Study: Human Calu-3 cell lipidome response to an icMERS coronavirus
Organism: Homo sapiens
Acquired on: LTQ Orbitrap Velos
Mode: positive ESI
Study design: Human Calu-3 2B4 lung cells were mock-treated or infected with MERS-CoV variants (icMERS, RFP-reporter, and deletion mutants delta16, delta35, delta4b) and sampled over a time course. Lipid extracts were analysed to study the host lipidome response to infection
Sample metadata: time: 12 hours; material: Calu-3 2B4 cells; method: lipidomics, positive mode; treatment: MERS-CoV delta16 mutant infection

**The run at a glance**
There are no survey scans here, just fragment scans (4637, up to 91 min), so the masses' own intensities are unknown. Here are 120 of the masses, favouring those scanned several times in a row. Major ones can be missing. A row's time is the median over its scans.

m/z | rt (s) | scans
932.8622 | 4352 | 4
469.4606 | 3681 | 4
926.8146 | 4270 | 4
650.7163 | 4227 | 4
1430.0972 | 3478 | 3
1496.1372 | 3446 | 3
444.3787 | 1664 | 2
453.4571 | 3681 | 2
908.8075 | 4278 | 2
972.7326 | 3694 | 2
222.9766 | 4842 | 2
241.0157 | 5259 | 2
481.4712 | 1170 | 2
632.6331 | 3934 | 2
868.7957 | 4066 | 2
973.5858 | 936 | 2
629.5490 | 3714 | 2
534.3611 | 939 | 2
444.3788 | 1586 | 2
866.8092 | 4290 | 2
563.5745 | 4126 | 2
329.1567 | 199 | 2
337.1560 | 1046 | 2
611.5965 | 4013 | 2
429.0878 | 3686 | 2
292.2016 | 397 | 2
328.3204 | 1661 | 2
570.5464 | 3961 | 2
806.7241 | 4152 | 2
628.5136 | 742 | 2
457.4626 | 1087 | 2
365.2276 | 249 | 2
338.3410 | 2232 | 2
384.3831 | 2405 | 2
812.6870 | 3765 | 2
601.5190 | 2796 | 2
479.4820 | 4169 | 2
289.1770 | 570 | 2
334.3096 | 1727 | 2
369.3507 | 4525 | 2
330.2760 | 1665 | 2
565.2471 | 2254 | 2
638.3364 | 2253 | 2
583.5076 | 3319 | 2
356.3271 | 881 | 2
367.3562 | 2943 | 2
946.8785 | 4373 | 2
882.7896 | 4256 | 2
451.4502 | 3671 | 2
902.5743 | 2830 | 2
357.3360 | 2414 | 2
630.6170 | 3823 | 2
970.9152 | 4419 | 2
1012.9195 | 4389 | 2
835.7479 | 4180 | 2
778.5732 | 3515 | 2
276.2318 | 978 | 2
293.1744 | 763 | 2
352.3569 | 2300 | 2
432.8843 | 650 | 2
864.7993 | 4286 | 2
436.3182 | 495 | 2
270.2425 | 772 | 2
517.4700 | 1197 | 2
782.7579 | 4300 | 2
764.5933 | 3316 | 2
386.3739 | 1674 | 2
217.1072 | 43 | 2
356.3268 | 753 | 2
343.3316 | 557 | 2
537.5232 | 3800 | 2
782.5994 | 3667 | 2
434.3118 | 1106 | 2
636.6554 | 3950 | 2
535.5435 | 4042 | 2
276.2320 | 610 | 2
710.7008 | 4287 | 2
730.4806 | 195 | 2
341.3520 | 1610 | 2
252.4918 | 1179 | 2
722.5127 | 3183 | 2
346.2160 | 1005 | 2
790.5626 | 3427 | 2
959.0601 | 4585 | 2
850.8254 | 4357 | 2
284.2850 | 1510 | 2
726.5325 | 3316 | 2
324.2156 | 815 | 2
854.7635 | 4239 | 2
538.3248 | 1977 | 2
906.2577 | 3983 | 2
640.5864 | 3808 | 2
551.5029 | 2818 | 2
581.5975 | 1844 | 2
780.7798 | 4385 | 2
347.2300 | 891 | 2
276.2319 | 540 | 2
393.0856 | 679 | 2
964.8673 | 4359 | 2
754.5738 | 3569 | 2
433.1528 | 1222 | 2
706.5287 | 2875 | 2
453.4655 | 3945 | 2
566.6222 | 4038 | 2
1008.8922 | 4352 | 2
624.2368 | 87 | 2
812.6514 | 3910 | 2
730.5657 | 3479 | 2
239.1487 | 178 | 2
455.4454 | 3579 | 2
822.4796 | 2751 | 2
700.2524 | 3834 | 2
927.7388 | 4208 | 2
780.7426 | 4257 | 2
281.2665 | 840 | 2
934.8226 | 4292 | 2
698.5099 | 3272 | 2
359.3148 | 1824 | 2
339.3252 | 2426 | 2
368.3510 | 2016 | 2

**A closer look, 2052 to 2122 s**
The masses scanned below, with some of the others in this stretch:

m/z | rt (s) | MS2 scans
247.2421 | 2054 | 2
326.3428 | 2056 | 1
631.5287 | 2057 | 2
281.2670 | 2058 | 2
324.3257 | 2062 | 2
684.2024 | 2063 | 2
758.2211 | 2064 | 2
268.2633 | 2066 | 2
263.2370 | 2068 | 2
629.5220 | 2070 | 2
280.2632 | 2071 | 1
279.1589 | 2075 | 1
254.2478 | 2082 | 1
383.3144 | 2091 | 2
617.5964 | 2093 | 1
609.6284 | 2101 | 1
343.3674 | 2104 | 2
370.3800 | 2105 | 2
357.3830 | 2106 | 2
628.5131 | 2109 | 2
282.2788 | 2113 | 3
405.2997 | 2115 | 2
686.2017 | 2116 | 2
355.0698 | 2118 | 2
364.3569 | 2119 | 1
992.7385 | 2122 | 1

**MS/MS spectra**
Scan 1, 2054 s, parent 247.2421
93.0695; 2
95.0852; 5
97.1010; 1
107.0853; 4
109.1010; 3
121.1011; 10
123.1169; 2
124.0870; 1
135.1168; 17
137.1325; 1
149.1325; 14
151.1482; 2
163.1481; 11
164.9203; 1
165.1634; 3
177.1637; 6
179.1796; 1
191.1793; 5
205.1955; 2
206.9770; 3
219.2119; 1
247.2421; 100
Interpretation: Ion formula C18H31+; adduct and structure open. Confidence 1.00.
Peak assignments:
- m/z 247.2421 C18H31+ (precursor)
- m/z 205.1955 C15H25+ (C3H6 lost)
- m/z 191.1793 C14H23+ (C4H8 lost)
- m/z 177.1637 C13H21+ (C5H10 lost)
- m/z 165.1634 C12H21+ (C6H10 lost)
- m/z 163.1481 C12H19+ (C6H12 lost)
- m/z 151.1482 C11H19+ (C7H12 lost)
- m/z 149.1325 C11H17+ (C7H14 lost)
- m/z 137.1325 C10H17+ (C8H14 lost)
- m/z 135.1168 C10H15+ (C8H16 lost)
- m/z 123.1169 C9H15+ (C9H16 lost)
- m/z 121.1011 C9H13+ (C9H18 lost)
- m/z 109.1010 C8H13+ (C10H18 lost)
- m/z 107.0853 C8H11+ (C10H20 lost)
- m/z 97.1010 C7H13+ (C11H18 lost)
- m/z 95.0852 C7H11+ (C11H20 lost)
- m/z 93.0695 C7H9+ (C11H22 lost)

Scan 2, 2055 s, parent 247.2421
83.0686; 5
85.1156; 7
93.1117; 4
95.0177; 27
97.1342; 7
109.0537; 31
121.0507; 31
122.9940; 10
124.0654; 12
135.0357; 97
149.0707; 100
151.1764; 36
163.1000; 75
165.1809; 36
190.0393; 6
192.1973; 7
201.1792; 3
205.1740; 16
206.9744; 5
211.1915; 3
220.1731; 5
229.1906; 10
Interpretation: Ion formula C18H31+; adduct and structure open. This scan alone may not settle the call. Some main peaks are unassigned, so the spectrum may be mixed.

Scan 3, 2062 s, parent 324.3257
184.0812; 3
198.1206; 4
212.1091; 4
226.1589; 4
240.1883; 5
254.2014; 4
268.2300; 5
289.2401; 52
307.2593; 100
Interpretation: Ion formula C21H42NO+; adduct and structure open. This scan alone may not settle the call. Some main peaks are unassigned, so the spectrum may be mixed.

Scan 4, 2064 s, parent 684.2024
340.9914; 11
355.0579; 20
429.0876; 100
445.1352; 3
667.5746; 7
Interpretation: Reads as siloxane background ion. This scan alone may not settle the call. Confidence 0.93.

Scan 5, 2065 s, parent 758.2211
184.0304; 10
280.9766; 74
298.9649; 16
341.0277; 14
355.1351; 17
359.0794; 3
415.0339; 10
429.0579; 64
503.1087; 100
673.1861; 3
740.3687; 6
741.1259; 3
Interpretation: Reads as siloxane background ion. This scan alone may not settle the call. Confidence 0.93.

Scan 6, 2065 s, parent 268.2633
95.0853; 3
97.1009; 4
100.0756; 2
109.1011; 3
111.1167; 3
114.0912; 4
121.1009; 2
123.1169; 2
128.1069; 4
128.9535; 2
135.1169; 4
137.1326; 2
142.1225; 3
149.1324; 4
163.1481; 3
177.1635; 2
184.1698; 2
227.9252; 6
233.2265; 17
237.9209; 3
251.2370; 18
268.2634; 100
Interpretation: A weak lead: FA 17:1 amide, C17H33NO, [M+H]+. Confidence 0.53.
Peak assignments:
- m/z 268.2634 C17H34NO+ (precursor)
- m/z 251.2370 C17H31O+ (NH3 lost)
- m/z 233.2265 C17H29+ (H2O + NH3 lost)
- m/z 184.1698 C11H22NO+ (C6H12 lost)
- m/z 142.1225 C8H16NO+ (C9H18 lost)
- m/z 137.1326 C10H17+ (C7H17NO lost)
- m/z 135.1169 C10H15+
- m/z 128.1069 C7H14NO+ (C10H20 lost)
- m/z 123.1169 C9H15+ (C8H19NO lost)
- m/z 121.1009 C9H13+
- m/z 114.0912 C6H12NO+ (C11H22 lost)
- m/z 111.1167 C8H15+ (C9H19NO lost)
- m/z 109.1011 C8H13+ (C9H21NO lost)
- m/z 100.0756 C5H10NO+ (C12H24 lost)
- m/z 97.1009 C7H13+ (C10H21NO lost)
- m/z 95.0853 C7H11+ (C10H23NO lost)

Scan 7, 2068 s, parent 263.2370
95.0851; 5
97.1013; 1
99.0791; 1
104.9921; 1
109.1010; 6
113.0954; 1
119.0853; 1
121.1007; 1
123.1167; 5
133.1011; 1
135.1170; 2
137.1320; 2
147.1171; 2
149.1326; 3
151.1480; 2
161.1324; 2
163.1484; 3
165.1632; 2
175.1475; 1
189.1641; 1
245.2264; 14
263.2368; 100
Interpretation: Ion formula C18H31O+; adduct and structure open. Confidence 1.00. Likely class: Fatty Acyls.
Peak assignments:
- m/z 263.2368 C18H31O+ (precursor)
- m/z 245.2264 C18H29+ (H2O lost)
- m/z 189.1641 C14H21+ (C4H10O lost)
- m/z 175.1475 C13H19+ (C5H12O lost)
- m/z 165.1632 C12H21+ (C6H10O lost)
- m/z 163.1484 C12H19+ (C6H12O lost)
- m/z 161.1324 C12H17+ (C6H14O lost)
- m/z 151.1480 C11H19+ (C7H12O lost)
- m/z 149.1326 C11H17+ (C7H14O lost)
- m/z 147.1171 C11H15+ (C7H16O lost)
- m/z 137.1320 C10H17+ (C8H14O lost)
- m/z 135.1170 C10H15+ (C8H16O lost)
- m/z 133.1011 C10H13+ (C8H18O lost)
- m/z 123.1167 C9H15+ (C9H16O lost)
- m/z 121.1007 C9H13+ (C9H18O lost)
- m/z 119.0853 C9H11+ (C9H20O lost)
- m/z 113.0954 C7H13O+ (C11H18 lost)
- m/z 109.1010 C8H13+ (C10H18O lost)
- m/z 97.1013 C7H13+ (C11H18O lost)
- m/z 95.0851 C7H11+ (C11H20O lost)

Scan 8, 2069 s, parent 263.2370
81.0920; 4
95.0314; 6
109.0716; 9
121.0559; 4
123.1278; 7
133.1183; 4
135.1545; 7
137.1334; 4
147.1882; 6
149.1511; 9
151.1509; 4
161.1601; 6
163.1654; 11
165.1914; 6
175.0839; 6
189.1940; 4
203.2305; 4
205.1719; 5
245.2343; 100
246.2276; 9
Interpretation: Ion formula C18H31O+; adduct and structure open. This scan alone may not settle the call. Some main peaks are unassigned, so the spectrum may be mixed.

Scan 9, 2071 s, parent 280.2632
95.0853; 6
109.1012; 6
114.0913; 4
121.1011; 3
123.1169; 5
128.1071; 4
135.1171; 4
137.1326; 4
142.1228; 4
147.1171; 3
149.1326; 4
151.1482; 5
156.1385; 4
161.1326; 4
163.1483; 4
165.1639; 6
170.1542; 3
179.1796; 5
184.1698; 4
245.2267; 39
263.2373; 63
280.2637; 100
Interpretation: Ion formula C18H34NO+; adduct and structure open. Confidence 1.00. Likely class: Fatty Acyls.
Peak assignments:
- m/z 280.2637 C18H34NO+ (precursor)
- m/z 263.2373 C18H31O+ (NH3 lost)
- m/z 245.2267 C18H29+ (H2O + NH3 lost)
- m/z 184.1698 C11H22NO+ (C7H12 lost)
- m/z 179.1796 C13H23+ (C5H11NO lost)
- m/z 170.1542 C10H20NO+ (C8H14 lost)
- m/z 165.1639 C12H21+ (C6H13NO lost)
- m/z 163.1483 C12H19+ (C6H15NO lost)
- m/z 156.1385 C9H18NO+ (C9H16 lost)
- m/z 151.1482 C11H19+ (C7H15NO lost)
- m/z 149.1326 C11H17+ (C7H17NO lost)
- m/z 147.1171 C11H15+
- m/z 142.1228 C8H16NO+ (C10H18 lost)
- m/z 137.1326 C10H17+ (C8H17NO lost)
- m/z 135.1171 C10H15+ (C8H19NO lost)
- m/z 128.1071 C7H14NO+ (C11H20 lost)
- m/z 123.1169 C9H15+ (C9H19NO lost)
- m/z 121.1011 C9H13+ (C9H21NO lost)
- m/z 114.0913 C6H12NO+ (C12H22 lost)
- m/z 109.1012 C8H13+ (C10H21NO lost)
- m/z 95.0853 C7H11+ (C11H23NO lost)

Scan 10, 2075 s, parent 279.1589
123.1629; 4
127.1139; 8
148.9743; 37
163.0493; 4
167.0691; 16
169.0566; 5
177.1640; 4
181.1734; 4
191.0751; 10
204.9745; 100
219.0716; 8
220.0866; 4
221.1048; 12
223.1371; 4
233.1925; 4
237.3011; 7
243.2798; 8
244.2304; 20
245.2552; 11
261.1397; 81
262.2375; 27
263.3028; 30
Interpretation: Ion formula C16H23O4+; adduct and structure open. This scan alone may not settle the call. Some main peaks are unassigned, so the spectrum may be mixed.

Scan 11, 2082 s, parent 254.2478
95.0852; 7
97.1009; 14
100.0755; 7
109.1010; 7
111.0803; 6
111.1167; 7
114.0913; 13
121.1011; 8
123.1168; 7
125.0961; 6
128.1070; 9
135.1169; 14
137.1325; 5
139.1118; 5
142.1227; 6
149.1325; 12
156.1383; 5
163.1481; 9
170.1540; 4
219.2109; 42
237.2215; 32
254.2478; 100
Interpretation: C16H32NO+; most likely C16H31NO as [M+H]+. No structure assigned. Confidence 0.91. Likely class: Fatty Acyls.
Peak assignments:
- m/z 254.2478 C16H32NO+ (precursor)
- m/z 237.2215 C16H29O+ (NH3 lost)
- m/z 219.2109 C16H27+ (H2O + NH3 lost)
- m/z 170.1540 C10H20NO+ (C6H12 lost)
- m/z 156.1383 C9H18NO+ (C7H14 lost)
- m/z 142.1227 C8H16NO+ (C8H16 lost)
- m/z 139.1118 C9H15O+ (C7H17N lost)
- m/z 137.1325 C10H17+ (C6H15NO lost)
- m/z 135.1169 C10H15+
- m/z 128.1070 C7H14NO+ (C9H18 lost)
- m/z 125.0961 C8H13O+ (C8H19N lost)
- m/z 123.1168 C9H15+ (C7H17NO lost)
- m/z 121.1011 C9H13+
- m/z 114.0913 C6H12NO+ (C10H20 lost)
- m/z 111.1167 C8H15+ (C8H17NO lost)
- m/z 111.0803 C7H11O+ (C9H21N lost)
- m/z 109.1010 C8H13+ (C8H19NO lost)
- m/z 100.0755 C5H10NO+ (C11H22 lost)
- m/z 97.1009 C7H13+ (C9H19NO lost)
- m/z 95.0852 C7H11+ (C9H21NO lost)

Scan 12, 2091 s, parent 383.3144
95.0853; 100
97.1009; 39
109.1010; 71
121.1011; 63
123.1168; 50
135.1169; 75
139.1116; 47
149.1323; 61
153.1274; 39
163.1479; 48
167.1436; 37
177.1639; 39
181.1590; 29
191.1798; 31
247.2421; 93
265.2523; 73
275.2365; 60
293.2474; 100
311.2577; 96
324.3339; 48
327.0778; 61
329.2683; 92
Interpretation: Ion formula C23H43O4+; adduct and structure open. Confidence 0.98.
Peak assignments:
- m/z 329.2683 C19H37O4+ (C4H6 lost)
- m/z 311.2577 C19H35O3+ (C4H8O lost)
- m/z 293.2474 C19H33O2+ (C4H10O2 lost)
- m/z 265.2523 C18H33O+ (C5H10O3 lost)
- m/z 247.2421 C18H31+ (C5H12O4 lost)
- m/z 191.1798 C14H23+ (C9H20O4 lost)
- m/z 181.1590 C12H21O+
- m/z 177.1639 C13H21+
- m/z 167.1436 C11H19O+
- m/z 163.1479 C12H19+
- m/z 153.1274 C10H17O+
- m/z 149.1323 C11H17+
- m/z 139.1116 C9H15O+
- m/z 135.1169 C10H15+
- m/z 123.1168 C9H15+
- m/z 121.1011 C9H13+
- m/z 109.1010 C8H13+
- m/z 97.1009 C7H13+
- m/z 95.0853 C7H11+

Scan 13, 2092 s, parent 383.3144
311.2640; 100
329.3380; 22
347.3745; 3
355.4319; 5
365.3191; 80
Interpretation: Ion formula C23H43O4+; adduct and structure open. This scan alone may not settle the call. Some main peaks are unassigned, so the spectrum may be mixed.

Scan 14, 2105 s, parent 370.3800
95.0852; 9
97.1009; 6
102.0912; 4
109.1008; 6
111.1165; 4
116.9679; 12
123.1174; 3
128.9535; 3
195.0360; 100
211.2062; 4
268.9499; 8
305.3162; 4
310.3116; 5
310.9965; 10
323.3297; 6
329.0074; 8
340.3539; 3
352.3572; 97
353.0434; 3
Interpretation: Small ions: 109.1008 C8H13+, 97.1009 C7H13+, 95.0852 C7H11+. Formula: undetermined. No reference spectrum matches.

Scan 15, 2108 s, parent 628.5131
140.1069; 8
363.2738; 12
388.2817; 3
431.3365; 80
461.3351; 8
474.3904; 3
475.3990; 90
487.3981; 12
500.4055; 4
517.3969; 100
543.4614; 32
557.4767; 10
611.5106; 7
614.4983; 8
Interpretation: Reads as inorganic or metal-containing ion. This scan alone may not settle the call. Confidence 0.78.

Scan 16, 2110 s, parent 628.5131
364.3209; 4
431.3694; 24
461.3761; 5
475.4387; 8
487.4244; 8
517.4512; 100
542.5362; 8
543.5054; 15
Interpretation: Reads as inorganic or metal-containing ion. This scan alone may not settle the call. Confidence 0.78.

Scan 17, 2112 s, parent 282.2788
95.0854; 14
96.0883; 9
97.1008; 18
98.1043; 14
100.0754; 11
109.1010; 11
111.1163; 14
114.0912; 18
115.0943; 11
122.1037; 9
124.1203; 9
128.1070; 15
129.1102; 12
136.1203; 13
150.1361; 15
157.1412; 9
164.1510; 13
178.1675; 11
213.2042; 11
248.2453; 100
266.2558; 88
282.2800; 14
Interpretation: Ion formula C18H36NO+; adduct and structure open. Some main peaks are unassigned, so the spectrum may be mixed.

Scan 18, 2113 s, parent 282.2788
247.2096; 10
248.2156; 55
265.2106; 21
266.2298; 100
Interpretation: Ion formula probably C18H36NO+. Some main peaks are unassigned, so the spectrum may be mixed.

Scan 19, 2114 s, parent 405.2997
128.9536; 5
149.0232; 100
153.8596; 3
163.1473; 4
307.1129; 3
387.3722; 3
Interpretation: Ion formula probably C25H41O4+. Confidence 0.73. Likely class: Benzene and substituted derivatives. This scan alone may not settle the call.
Peak assignments:
- m/z 149.0232 C8H5O3+

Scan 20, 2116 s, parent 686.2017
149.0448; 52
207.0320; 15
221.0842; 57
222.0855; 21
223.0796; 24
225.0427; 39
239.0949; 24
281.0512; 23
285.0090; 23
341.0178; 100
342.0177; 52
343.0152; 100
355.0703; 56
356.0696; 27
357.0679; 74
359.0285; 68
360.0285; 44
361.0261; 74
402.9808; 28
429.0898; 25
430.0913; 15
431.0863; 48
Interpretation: Small ions: 149.0448 C5H9O5+. Formula: undetermined. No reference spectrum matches.

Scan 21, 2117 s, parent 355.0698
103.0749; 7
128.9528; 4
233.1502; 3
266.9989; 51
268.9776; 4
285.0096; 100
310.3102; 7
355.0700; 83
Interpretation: Reads as siloxane background ion. Confidence 0.95.

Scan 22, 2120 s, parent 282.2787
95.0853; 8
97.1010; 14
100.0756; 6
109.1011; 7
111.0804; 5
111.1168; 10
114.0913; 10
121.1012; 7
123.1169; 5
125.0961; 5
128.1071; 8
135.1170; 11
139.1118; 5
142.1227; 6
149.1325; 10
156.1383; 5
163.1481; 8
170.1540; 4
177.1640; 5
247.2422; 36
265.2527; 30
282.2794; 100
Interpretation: C18H35NO, seen as [M+H]+: FA 18:1 amide.
Peak assignments:
- m/z 282.2794 C18H36NO+ (precursor)
- m/z 265.2527 C18H33O+ (NH3 lost)
- m/z 247.2422 C18H31+ (H2O + NH3 lost)
- m/z 170.1540 C10H20NO+ (C8H16 lost)
- m/z 156.1383 C9H18NO+ (C9H18 lost)
- m/z 149.1325 C11H17+
- m/z 142.1227 C8H16NO+ (C10H20 lost)
- m/z 139.1118 C9H15O+ (C9H21N lost)
- m/z 135.1170 C10H15+
- m/z 128.1071 C7H14NO+ (C11H22 lost)
- m/z 125.0961 C8H13O+ (C10H23N lost)
- m/z 123.1169 C9H15+ (C9H21NO lost)
- m/z 121.1012 C9H13+
- m/z 114.0913 C6H12NO+ (C12H24 lost)
- m/z 111.1168 C8H15+ (C10H21NO lost)
- m/z 111.0804 C7H11O+ (C11H25N lost)
- m/z 109.1011 C8H13+ (C10H23NO lost)
- m/z 100.0756 C5H10NO+ (C13H26 lost)
- m/z 97.1010 C7H13+ (C11H23NO lost)
- m/z 95.0853 C7H11+ (C11H25NO lost)

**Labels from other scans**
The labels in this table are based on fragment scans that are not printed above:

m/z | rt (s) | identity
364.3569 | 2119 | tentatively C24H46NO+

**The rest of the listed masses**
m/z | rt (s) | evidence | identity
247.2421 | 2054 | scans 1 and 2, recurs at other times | C18H31+ (perhaps background, or a peak's tail)
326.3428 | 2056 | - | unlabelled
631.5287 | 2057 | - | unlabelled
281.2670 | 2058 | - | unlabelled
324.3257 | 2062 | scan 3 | probably C21H42NO+ (the spectrum may be mixed)
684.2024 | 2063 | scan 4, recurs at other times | probably a siloxane background ion (perhaps background, or a peak's tail)
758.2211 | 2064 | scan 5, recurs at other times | probably a siloxane background ion (perhaps background, or a peak's tail)
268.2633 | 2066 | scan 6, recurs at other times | tentatively FA 17:1 amide, C17H33NO [M+H]+, usually a lab contaminant (perhaps background, or a peak's tail)
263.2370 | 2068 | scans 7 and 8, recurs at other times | C18H31O+ (perhaps background, or a peak's tail)
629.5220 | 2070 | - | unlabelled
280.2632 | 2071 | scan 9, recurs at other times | C18H34NO+ (perhaps background, or a peak's tail)
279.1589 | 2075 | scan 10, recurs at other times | probably C16H23O4+ (the spectrum may be mixed) (perhaps background, or a peak's tail)
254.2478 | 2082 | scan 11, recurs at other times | probably C16H31NO [M+H]+ (perhaps background, or a peak's tail)
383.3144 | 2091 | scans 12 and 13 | C23H43O4+
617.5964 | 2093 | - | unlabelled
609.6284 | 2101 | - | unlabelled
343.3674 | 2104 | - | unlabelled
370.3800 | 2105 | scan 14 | unlabelled
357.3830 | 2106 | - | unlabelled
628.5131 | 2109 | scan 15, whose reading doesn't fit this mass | unlabelled
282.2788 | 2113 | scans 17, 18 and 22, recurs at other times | putatively FA 18:1 amide, C18H35NO [M+H]+, usually a lab contaminant (perhaps background, or a peak's tail)
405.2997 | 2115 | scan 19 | tentatively C25H41O4+
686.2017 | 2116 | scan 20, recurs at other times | unlabelled (perhaps background, or a peak's tail)
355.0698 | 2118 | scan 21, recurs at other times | probably a siloxane background ion (perhaps background, or a peak's tail)
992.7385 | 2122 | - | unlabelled